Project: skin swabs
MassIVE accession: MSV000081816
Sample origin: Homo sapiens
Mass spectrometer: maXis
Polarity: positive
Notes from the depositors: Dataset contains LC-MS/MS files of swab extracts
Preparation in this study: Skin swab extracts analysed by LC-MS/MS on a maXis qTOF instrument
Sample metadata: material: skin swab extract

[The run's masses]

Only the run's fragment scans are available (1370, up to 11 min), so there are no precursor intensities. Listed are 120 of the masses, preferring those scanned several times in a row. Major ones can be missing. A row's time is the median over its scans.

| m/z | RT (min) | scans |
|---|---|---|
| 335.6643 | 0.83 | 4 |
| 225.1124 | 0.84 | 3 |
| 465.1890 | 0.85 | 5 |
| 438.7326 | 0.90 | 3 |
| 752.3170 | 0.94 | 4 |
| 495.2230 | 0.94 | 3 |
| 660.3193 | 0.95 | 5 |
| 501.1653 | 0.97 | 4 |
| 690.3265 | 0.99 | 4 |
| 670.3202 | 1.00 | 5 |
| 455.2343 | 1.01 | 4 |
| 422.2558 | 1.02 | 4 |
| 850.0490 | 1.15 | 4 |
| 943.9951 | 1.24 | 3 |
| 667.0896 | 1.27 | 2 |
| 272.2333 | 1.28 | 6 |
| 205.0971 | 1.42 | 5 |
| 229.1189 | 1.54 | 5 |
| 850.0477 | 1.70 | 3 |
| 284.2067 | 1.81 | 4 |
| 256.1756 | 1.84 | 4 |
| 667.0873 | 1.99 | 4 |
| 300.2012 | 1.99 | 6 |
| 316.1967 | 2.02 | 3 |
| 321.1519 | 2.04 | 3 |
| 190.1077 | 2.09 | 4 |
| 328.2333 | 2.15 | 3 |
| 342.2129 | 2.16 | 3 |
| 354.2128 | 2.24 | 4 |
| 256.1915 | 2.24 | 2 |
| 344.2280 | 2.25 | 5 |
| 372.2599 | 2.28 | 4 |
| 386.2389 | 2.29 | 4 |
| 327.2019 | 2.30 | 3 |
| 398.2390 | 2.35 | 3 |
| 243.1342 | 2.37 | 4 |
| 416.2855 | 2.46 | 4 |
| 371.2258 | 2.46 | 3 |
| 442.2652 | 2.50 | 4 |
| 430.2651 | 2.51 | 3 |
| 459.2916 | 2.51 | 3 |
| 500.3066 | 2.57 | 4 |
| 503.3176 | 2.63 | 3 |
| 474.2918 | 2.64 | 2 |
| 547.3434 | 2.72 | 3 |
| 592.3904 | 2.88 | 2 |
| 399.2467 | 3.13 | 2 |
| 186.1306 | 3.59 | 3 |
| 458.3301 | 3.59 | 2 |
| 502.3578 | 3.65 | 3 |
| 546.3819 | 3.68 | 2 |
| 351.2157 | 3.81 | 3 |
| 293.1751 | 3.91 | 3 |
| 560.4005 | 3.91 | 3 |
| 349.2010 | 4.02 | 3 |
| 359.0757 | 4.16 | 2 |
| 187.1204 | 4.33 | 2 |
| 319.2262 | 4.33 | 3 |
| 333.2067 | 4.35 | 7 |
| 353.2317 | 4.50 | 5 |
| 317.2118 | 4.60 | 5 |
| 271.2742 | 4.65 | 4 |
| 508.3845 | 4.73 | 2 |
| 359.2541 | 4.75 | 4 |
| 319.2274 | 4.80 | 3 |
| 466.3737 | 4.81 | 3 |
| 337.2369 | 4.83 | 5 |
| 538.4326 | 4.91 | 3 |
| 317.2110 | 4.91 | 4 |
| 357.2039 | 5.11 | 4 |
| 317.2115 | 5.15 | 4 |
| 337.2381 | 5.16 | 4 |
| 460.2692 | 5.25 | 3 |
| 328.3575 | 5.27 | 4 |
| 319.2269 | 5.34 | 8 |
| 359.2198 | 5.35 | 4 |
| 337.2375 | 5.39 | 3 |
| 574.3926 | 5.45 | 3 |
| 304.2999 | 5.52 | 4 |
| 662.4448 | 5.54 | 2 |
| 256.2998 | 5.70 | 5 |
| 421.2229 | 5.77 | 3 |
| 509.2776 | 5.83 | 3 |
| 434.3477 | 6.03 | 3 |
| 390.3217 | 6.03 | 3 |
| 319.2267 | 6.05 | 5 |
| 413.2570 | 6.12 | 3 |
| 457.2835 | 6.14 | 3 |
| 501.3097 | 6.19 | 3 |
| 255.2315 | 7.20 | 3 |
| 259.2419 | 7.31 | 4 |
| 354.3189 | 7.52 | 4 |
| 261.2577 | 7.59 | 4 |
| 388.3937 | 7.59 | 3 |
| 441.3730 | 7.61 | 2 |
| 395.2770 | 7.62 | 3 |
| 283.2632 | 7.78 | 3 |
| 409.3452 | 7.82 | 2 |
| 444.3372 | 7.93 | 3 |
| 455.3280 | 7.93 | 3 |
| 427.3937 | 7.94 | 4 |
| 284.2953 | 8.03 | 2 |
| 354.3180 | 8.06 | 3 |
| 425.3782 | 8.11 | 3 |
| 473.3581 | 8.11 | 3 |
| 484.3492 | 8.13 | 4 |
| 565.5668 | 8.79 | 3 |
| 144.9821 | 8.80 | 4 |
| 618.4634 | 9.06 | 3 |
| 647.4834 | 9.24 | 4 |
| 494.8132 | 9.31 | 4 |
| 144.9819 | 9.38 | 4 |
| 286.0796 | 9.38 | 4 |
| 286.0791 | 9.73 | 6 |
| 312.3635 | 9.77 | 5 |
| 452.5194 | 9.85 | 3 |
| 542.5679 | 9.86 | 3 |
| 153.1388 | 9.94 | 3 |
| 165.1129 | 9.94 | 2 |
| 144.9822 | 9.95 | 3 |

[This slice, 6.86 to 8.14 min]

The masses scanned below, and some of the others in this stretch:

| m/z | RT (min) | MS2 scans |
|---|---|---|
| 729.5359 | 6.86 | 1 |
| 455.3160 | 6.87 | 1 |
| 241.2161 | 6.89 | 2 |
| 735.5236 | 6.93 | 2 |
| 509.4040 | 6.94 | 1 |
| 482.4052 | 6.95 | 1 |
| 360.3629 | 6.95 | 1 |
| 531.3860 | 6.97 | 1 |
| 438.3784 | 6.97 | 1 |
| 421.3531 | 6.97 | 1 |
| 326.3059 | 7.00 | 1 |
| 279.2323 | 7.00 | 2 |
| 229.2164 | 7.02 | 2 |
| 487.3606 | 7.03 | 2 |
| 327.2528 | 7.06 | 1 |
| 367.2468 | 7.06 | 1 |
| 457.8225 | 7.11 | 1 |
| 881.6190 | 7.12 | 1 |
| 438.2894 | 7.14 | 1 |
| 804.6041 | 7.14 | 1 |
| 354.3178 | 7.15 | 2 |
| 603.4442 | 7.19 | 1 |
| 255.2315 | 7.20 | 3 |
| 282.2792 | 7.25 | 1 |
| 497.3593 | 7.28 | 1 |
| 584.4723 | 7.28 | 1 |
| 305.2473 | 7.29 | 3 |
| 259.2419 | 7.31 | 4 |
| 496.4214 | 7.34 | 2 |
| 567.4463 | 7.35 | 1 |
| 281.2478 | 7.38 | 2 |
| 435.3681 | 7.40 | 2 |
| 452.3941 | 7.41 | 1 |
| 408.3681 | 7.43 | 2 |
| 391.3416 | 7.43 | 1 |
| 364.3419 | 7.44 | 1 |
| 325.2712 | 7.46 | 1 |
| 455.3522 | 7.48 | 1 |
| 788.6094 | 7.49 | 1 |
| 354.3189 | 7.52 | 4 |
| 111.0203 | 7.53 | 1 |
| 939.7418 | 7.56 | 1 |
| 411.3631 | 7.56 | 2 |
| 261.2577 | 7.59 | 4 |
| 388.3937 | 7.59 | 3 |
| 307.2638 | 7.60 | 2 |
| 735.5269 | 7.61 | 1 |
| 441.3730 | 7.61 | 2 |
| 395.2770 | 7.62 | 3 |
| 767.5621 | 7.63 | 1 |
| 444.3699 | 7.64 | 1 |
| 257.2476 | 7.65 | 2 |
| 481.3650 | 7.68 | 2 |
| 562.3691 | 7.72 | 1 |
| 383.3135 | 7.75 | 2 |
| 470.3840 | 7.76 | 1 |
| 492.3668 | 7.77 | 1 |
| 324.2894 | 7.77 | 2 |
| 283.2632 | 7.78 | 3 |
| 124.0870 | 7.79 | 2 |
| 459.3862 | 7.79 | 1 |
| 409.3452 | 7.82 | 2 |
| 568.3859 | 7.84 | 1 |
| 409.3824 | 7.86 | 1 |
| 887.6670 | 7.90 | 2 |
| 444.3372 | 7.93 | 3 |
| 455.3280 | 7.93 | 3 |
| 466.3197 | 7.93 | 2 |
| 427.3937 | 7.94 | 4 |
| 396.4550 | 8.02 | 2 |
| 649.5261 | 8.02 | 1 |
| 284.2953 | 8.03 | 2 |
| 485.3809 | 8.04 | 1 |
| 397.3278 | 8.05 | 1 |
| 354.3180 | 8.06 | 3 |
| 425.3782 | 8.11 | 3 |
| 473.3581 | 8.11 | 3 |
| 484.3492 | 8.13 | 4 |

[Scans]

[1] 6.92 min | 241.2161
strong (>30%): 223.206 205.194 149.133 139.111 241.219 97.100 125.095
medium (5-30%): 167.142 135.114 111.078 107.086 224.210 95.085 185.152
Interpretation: Ion C15H29O2+, likely [M+H]+ of C15H28O2; structure open.
Fragment ions:
  95.085 C7H11+
  97.100 C7H13+
  107.086 C8H11+
  125.095 C8H13O+
  139.111 C9H15O+
  167.142 C11H19O+ loss of C4H10O
  185.152 C11H21O2+ loss of C4H8
  205.194 C15H25+ loss of 2 H2O
  223.206 C15H27O+ loss of H2O

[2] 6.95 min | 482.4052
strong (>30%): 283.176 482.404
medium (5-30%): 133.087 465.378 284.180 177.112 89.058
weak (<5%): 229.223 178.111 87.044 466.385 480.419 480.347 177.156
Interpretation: Ion C25H56NO7+, likely [M+NH4]+ of C25H52O7; structure open. Likely class: Organooxygen compounds.
Fragment ions:
  283.176 C12H27O7+
  465.378 C25H53O7+ loss of NH3
  482.404 C25H56NO7+ (precursor)

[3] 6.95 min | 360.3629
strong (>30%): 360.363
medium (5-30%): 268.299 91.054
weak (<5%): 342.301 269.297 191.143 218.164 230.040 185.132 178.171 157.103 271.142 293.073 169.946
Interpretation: Cetalkonium, CCCCCCCCCCCCCCCC[N+](C)(C)Cc1ccccc1 or a close isomer (C25H46N, [M]+). Likely class: Benzene and substituted derivatives.
Structure candidates, most likely first:
  Cetalkonium, CCCCCCCCCCCCCCCC[N+](C)(C)Cc1ccccc1 as [M]+, p=48%
  N-benzyloctadecan-1-amine, CCCCCCCCCCCCCCCCCCNCc1ccccc1 as [M+H]+, p=3%
  other, p=49%
Fragment ions:
  91.054 C7H7+
  268.299 C18H38N+ loss of C7H8
  360.363 C25H46N+ (precursor)

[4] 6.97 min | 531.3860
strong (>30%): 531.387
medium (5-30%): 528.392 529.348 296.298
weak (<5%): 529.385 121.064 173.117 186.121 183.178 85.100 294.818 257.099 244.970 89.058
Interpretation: Tentative composition C27H56NaO8+. This ion alone may not settle the call.

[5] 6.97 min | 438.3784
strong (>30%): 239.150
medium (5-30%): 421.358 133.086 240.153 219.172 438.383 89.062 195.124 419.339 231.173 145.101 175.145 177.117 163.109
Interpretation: The ion is C23H52NO6+. This ion alone may not settle the call.
Fragment ions:
  145.101 C11H13+
  195.124 C8H19O5+
  219.172 C15H23O+
  231.173 C16H23O+
  239.150 C10H23O6+
  438.383 C23H52NO6+ (precursor)

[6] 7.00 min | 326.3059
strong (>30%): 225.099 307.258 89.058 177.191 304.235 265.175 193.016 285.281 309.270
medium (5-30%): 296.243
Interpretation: Tentative composition C20H40NO2+.

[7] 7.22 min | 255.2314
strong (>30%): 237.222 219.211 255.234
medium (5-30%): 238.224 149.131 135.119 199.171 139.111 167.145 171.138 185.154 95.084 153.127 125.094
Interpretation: The ion is C16H31O2+.
Fragment ions:
  95.084 C7H11+
  139.111 C9H15O+
  153.127 C10H17O+
  171.138 C10H19O2+ loss of C6H12
  185.154 C11H21O2+ loss of C5H10
  199.171 C12H23O2+ loss of C4H8
  219.211 C16H27+ loss of 2 H2O
  237.222 C16H29O+ loss of H2O
  255.234 C16H31O2+ (precursor)

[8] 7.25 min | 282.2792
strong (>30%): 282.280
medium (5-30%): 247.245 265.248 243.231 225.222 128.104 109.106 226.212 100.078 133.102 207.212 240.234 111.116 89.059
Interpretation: Tentative composition C18H36NO+.

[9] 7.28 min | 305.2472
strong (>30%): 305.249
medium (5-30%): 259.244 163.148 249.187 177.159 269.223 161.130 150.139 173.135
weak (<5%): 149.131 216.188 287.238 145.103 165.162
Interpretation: The ion is C20H33O2+.
Fragment ions:
  149.131 C11H17+
  161.130 C12H17+
  163.148 C12H19+
  165.162 C12H21+
  249.187 C16H25O2+ loss of C4H8
  259.244 C19H31+ loss of CH2O2
  287.238 C20H31O+ loss of H2O
  305.249 C20H33O2+ (precursor)

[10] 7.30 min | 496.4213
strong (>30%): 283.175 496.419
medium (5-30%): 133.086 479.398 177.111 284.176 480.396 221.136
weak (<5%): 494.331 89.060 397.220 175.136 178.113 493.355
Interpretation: Ion C26H58NO7+, likely [M+NH4]+ of C26H54O7; structure open.
Structure candidates for C26H54O7 [M+NH4]+, most likely first:
  3,6,9,12,15,18-Hexaoxadotriacontan-1-ol, CCCCCCCCCCCCCCOCCOCCOCCOCCOCCOCCO, p=28%
  CCCCCCCCCCCCC(C)OCCOCCOCCOCCOCCOCCO (in silico), p=5%
  other, p=67%
Fragment ions:
  283.175 C12H27O7+
  479.398 C26H55O7+ loss of NH3
  496.419 C26H58NO7+ (precursor)

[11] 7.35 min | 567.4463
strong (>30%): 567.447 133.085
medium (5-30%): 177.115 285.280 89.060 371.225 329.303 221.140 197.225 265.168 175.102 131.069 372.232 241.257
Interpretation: Ion C30H63O9+, likely [M+H]+ of C30H62O9; structure open.

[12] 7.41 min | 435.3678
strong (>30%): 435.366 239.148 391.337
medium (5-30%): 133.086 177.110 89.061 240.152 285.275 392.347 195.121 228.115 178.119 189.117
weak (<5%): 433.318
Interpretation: The ion is C24H51O6+. Likely class: Organooxygen compounds. May be an in-source fragment.
Fragment ions:
  195.121 C8H19O5+
  239.148 C10H23O6+
  391.337 C22H47O5+ loss of C2H4O
  435.366 C24H51O6+ (precursor)

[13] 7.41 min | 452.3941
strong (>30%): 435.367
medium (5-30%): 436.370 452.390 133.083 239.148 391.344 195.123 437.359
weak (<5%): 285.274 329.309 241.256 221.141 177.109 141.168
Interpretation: The ion is C24H54NO6+. This ion alone may not settle the call.
Fragment ions:
  195.123 C8H19O5+
  239.148 C10H23O6+
  391.344 C22H47O5+ loss of C2H7NO
  435.367 C24H51O6+ loss of NH3
  452.390 C24H54NO6+ (precursor)

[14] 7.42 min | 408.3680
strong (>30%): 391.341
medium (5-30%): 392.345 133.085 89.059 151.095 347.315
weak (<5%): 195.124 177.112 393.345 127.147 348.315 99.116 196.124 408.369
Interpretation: Tentatively 2-[2-[2-(2-tetradecoxyethoxy)ethoxy]ethoxy]ethanol, CCCCCCCCCCCCCCOCCOCCOCCOCCO or a related isomer (C22H46O5, [M+NH4]+). Likely class: Organooxygen compounds.
Fragment ions:
  151.095 C6H15O4+
  195.124 C8H19O5+
  347.315 C20H43O4+ loss of C2H7NO
  391.341 C22H47O5+ loss of NH3
  408.369 C22H50NO5+ (precursor)

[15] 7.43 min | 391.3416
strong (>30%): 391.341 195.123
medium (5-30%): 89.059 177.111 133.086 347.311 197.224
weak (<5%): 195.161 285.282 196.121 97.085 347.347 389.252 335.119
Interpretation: Elutes with scan 14, and the two masses fit one molecule, C22H46O5, as [M+NH4]+ there and [M+H]+ here. So this ion is probably C22H47O5+.
Fragment ions:
  195.123 C8H19O5+
  197.224 C14H29+
  347.311 C20H43O4+ loss of C2H4O
  391.341 C22H47O5+ (precursor)

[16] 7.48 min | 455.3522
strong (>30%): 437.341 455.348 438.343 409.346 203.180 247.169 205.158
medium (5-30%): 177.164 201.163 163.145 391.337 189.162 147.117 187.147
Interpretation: The ion is C30H47O3+. Likely class: Prenol lipids.
Fragment ions:
  147.117 C11H15+
  177.164 C13H21+
  187.147 C14H19+
  189.162 C14H21+
  201.163 C15H21+
  203.180 C15H23+
  205.158 C14H21O+
  247.169 C16H23O2+
  391.337 C29H43+ loss of CH2O2 + H2O
  409.346 C29H45O+ loss of CH2O2
  437.341 C30H45O2+ loss of H2O
  455.348 C30H47O3+ (precursor)

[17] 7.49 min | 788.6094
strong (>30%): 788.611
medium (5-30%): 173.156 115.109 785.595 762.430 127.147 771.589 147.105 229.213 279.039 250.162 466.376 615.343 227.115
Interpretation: Neutral losses: NH3 to 771.589. By mass alone: 127.147 C9H19+.

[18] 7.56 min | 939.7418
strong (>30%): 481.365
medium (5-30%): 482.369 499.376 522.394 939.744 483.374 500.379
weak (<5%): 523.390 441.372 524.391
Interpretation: Tentative composition C60H100NaO6+.

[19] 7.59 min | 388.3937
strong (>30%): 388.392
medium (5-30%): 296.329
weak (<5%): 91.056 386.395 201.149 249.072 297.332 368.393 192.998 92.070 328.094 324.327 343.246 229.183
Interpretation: N-Benzyldimethylstearyl ammonium, CCCCCCCCCCCCCCCCCC[N+](C)(C)Cc1ccccc1 or a close isomer (C27H50N, [M]+). Likely class: Benzene and substituted derivatives.
Structure candidates for C27H50N [M]+, most likely first:
  N-Benzyldimethylstearyl ammonium, CCCCCCCCCCCCCCCCCC[N+](C)(C)Cc1ccccc1, p=43%
  benzyl-methyl-octyl-undecylazanium, CCCCCCCCCCC[N+](C)(CCCCCCCC)Cc1ccccc1, p=6%
  benzyl-dimethyl-(16-methylheptadecyl)azanium, CC(C)CCCCCCCCCCCCCCC[N+](C)(C)Cc1ccccc1, p=4%
  other, p=47%
Fragment ions:
  296.329 C20H42N+ loss of C7H8
  388.392 C27H50N+ (precursor)

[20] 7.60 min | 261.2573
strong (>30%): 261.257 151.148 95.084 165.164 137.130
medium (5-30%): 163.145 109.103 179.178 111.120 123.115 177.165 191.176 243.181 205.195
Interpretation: The ion is C19H33+.
Fragment ions:
  95.084 C7H11+
  109.103 C8H13+
  123.115 C9H15+
  137.130 C10H17+
  151.148 C11H19+
  165.164 C12H21+ loss of C7H12
  177.165 C13H21+ loss of C6H12
  179.178 C13H23+ loss of C6H10
  205.195 C15H25+ loss of C4H8
  261.257 C19H33+ (precursor)

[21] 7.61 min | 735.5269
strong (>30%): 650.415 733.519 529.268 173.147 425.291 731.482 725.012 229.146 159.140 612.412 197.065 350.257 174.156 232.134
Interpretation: By mass alone: 159.140 C9H19O2+.

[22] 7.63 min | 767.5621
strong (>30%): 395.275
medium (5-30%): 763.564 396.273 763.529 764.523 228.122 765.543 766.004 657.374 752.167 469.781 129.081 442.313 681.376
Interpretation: The ion is C42H80NaO10+. This ion alone may not settle the call.

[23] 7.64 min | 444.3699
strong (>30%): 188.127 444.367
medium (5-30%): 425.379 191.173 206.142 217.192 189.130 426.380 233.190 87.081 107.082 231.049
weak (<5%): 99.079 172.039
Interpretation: Tentative composition C25H50NO5+. This scan alone may not settle the call.
Fragment ions:
  87.081 C5H11O+
  99.079 C6H11O+
  188.127 C9H18NO3+
  233.190 C16H25O+
  444.367 C25H50NO5+ (precursor)

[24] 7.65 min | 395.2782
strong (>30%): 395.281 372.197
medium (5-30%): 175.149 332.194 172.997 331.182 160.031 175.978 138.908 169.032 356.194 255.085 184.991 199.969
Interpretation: The ion is C21H40NaO5+. This ion alone may not settle the call.

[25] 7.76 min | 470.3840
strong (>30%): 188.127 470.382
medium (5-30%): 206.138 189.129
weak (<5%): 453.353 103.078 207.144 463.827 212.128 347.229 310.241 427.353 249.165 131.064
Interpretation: Ion C27H52NO5+, likely [M+H]+ of C27H51NO5; structure open. Likely class: Fatty Acyls.
Fragment ions:
  188.127 C9H18NO3+
  206.138 C9H20NO4+
  470.382 C27H52NO5+ (precursor)

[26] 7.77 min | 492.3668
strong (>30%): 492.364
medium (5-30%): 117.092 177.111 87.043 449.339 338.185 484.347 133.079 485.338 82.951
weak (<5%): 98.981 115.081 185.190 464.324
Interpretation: Appears at about the same time as scan 25, and the two masses fit one molecule, C27H51NO5, as [M+H]+ there and [M+Na]+ here. The ion is then C27H51NNaO5+.

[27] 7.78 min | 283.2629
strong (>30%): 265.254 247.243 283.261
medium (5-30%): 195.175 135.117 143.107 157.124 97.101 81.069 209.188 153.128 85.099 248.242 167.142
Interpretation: Level 3: C18H34O2 | [M+H]+ | FA 18:1 or isomer. Belongs to fatty acid.
Fragment ions:
  97.101 C7H13+
  135.117 C10H15+
  143.107 C8H15O2+
  153.128 C10H17O+
  167.142 C11H19O+
  195.175 C13H23O+ loss of C5H12O
  209.188 C14H25O+ loss of C4H10O
  247.243 C18H31+ loss of 2 H2O
  265.254 C18H33O+ loss of H2O
  283.261 C18H35O2+ (precursor)

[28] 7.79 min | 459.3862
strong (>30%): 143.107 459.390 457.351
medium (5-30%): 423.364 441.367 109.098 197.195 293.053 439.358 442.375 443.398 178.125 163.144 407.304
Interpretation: Tentative composition C30H51O3+. This scan alone may not settle the call.

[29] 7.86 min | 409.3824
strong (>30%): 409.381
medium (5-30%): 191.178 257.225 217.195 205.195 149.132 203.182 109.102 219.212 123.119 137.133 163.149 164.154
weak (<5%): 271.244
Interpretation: The ion is C30H49+.
Fragment ions:
  109.102 C8H13+
  137.133 C10H17+
  149.132 C11H17+
  163.149 C12H19+
  191.178 C14H23+
  205.195 C15H25+
  217.195 C16H25+
  219.212 C16H27+
  257.225 C19H29+
  271.244 C20H31+
  409.381 C30H49+ (precursor)

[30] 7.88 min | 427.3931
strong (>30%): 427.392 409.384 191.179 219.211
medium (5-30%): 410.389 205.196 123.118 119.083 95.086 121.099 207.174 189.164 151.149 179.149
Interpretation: The ion is C30H51O+. Likely class: Prenol lipids.
Fragment ions:
  95.086 C7H11+
  123.118 C9H15+
  151.149 C11H19+
  189.164 C14H21+
  191.179 C14H23+
  205.196 C15H25+
  207.174 C14H23O+
  219.211 C16H27+
  409.384 C30H49+ loss of H2O
  427.392 C30H51O+ (precursor)

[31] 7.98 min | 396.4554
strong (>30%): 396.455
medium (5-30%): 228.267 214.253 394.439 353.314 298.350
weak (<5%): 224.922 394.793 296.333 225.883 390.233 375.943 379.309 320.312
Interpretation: Tentative composition C27H58N+.

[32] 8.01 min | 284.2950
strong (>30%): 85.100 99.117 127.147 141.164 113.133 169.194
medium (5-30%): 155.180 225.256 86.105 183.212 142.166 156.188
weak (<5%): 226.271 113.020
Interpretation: The ion is C18H38NO+.
Fragment ions:
  85.100 C6H13+
  99.117 C7H15+
  113.133 C8H17+
  127.147 C9H19+
  141.164 C10H21+
  155.180 C11H23+
  169.194 C12H25+
  183.212 C13H27+
  225.256 C16H33+ loss of C2H5NO

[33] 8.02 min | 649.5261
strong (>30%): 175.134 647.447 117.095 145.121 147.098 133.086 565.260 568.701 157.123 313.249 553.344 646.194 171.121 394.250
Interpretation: Tentative composition C36H73O9+. Much of the strong signal is not assigned to this ion.

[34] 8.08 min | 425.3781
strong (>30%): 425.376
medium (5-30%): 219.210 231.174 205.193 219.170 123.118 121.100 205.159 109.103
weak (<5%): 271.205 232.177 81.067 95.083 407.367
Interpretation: The ion is C30H49O+.
Fragment ions:
  121.100 C9H13+
  123.118 C9H15+
  205.159 C14H21O+
  205.193 C15H25+
  219.210 C16H27+
  231.174 C16H23O+
  271.205 C19H27O+
  407.367 C30H47+ loss of H2O
  425.376 C30H49O+ (precursor)

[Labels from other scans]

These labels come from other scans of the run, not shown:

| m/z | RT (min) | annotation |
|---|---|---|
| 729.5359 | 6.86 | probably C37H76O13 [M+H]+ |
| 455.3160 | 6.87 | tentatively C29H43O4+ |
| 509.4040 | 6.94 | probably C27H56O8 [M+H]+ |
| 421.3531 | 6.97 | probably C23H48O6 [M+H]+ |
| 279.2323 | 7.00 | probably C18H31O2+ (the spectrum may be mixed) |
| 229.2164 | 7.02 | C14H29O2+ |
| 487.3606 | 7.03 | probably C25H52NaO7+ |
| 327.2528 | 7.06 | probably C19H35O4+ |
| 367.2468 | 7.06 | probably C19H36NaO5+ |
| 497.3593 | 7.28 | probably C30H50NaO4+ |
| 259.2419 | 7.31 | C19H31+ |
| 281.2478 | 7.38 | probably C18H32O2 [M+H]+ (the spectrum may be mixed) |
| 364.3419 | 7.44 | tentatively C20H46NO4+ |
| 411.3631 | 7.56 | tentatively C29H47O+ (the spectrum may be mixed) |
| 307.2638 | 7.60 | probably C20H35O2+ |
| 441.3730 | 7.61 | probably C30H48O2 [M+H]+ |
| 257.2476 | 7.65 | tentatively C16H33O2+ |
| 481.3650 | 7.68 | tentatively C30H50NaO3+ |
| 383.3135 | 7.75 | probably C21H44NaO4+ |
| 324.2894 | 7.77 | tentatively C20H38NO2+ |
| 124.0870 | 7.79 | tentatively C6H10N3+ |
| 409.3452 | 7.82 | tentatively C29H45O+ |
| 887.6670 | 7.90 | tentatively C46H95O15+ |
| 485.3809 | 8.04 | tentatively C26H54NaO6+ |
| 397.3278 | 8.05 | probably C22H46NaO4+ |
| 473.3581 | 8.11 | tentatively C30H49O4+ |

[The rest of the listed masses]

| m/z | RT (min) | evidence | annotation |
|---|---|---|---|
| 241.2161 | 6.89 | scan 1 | probably C15H28O2 [M+H]+ |
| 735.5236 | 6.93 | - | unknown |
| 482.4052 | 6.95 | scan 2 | probably C25H52O7 [M+NH4]+ |
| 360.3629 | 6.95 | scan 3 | Cetalkonium or an isomer, C25H46N [M]+, usually a lab contaminant |
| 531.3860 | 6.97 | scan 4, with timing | probably [M+Na]+ of the molecule that gives 509.4040 (C27H56O8) |
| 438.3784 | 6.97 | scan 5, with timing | probably [M+NH4]+ of the molecule that gives 421.3531 (C23H48O6) |
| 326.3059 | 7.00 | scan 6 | tentatively C20H40NO2+ |
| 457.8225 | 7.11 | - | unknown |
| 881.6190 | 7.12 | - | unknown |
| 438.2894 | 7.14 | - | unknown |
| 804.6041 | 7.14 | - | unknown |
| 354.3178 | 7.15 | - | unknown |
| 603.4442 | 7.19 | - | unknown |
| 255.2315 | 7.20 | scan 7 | C16H31O2+ |
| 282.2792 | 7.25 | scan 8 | tentatively C18H36NO+ |
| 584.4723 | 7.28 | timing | probably [M+NH4]+ of the molecule that gives 567.4463 (C30H62O9) |
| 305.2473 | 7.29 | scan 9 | C20H33O2+ |
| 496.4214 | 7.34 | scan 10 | probably C26H54O7 [M+NH4]+ |
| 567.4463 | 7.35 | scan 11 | probably C30H62O9 [M+H]+ |
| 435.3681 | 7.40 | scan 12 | C24H51O6+ |
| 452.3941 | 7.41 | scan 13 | probably C24H54NO6+ |
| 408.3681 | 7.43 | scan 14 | tentatively 2-[2-[2-(2-tetradecoxyethoxy)ethoxy]ethoxy]ethanol or an isomer, C22H46O5 [M+NH4]+, usually a lab contaminant |
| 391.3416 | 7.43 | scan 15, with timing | probably [M+H]+ of the molecule that gives 408.3681 (C22H46O5), usually a lab contaminant |
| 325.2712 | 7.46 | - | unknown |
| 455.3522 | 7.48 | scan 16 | C30H47O3+ |
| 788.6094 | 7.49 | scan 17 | unknown |
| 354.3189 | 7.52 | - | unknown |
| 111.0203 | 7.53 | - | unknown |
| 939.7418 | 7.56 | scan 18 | tentatively C60H100NaO6+ |
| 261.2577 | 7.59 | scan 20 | C19H33+ |
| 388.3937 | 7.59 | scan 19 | N-Benzyldimethylstearyl ammonium or an isomer, C27H50N [M]+, usually a lab contaminant |
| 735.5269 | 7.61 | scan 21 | unknown |
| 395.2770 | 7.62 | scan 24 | probably C21H40NaO5+ |
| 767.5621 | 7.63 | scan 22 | probably C42H80NaO10+ |
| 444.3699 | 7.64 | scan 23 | tentatively C25H50NO5+ |
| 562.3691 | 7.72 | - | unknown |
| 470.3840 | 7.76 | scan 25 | probably C27H51NO5 [M+H]+ |
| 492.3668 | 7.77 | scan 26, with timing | probably [M+Na]+ of the molecule that gives 470.3840 (C27H51NO5) |
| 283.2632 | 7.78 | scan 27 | tentatively FA 18:1 or an isomer, C18H34O2 [M+H]+ |
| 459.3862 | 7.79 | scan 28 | tentatively C30H51O3+ |
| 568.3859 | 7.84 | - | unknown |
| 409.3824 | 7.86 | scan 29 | C30H49+ |
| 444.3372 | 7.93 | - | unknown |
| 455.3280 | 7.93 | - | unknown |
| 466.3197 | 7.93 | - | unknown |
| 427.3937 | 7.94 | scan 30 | C30H51O+ |
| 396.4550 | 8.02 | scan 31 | tentatively C27H58N+ |
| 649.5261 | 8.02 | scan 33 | tentatively C36H73O9+ (the spectrum may be mixed) |
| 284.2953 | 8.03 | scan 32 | C18H38NO+ |
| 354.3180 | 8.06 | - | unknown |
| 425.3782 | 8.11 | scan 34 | C30H49O+ |
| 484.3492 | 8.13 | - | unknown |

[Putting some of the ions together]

- At 6.94 min, 2 masses probably come from one molecule, C27H56O8: 509.4040 [M+H]+ and 531.3860 [M+Na]+.
- At 6.97 min, 2 masses probably come from one molecule, C23H48O6: 421.3531 [M+H]+ and 438.3784 [M+NH4]+.
- At 7.35 min, 2 masses probably come from one molecule, C30H62O9: 567.4463 [M+H]+ and 584.4723 [M+NH4]+.
- At 7.43 min, 2 masses probably come from one molecule, tentatively 2-[2-[2-(2-tetradecoxyethoxy)ethoxy]ethoxy]ethanol or an isomer (C22H46O5), usually a lab contaminant: 408.3681 [M+NH4]+ and 391.3416 [M+H]+.
- At 7.76 min, 2 masses probably come from one molecule, C27H51NO5: 470.3840 [M+H]+ and 492.3668 [M+Na]+.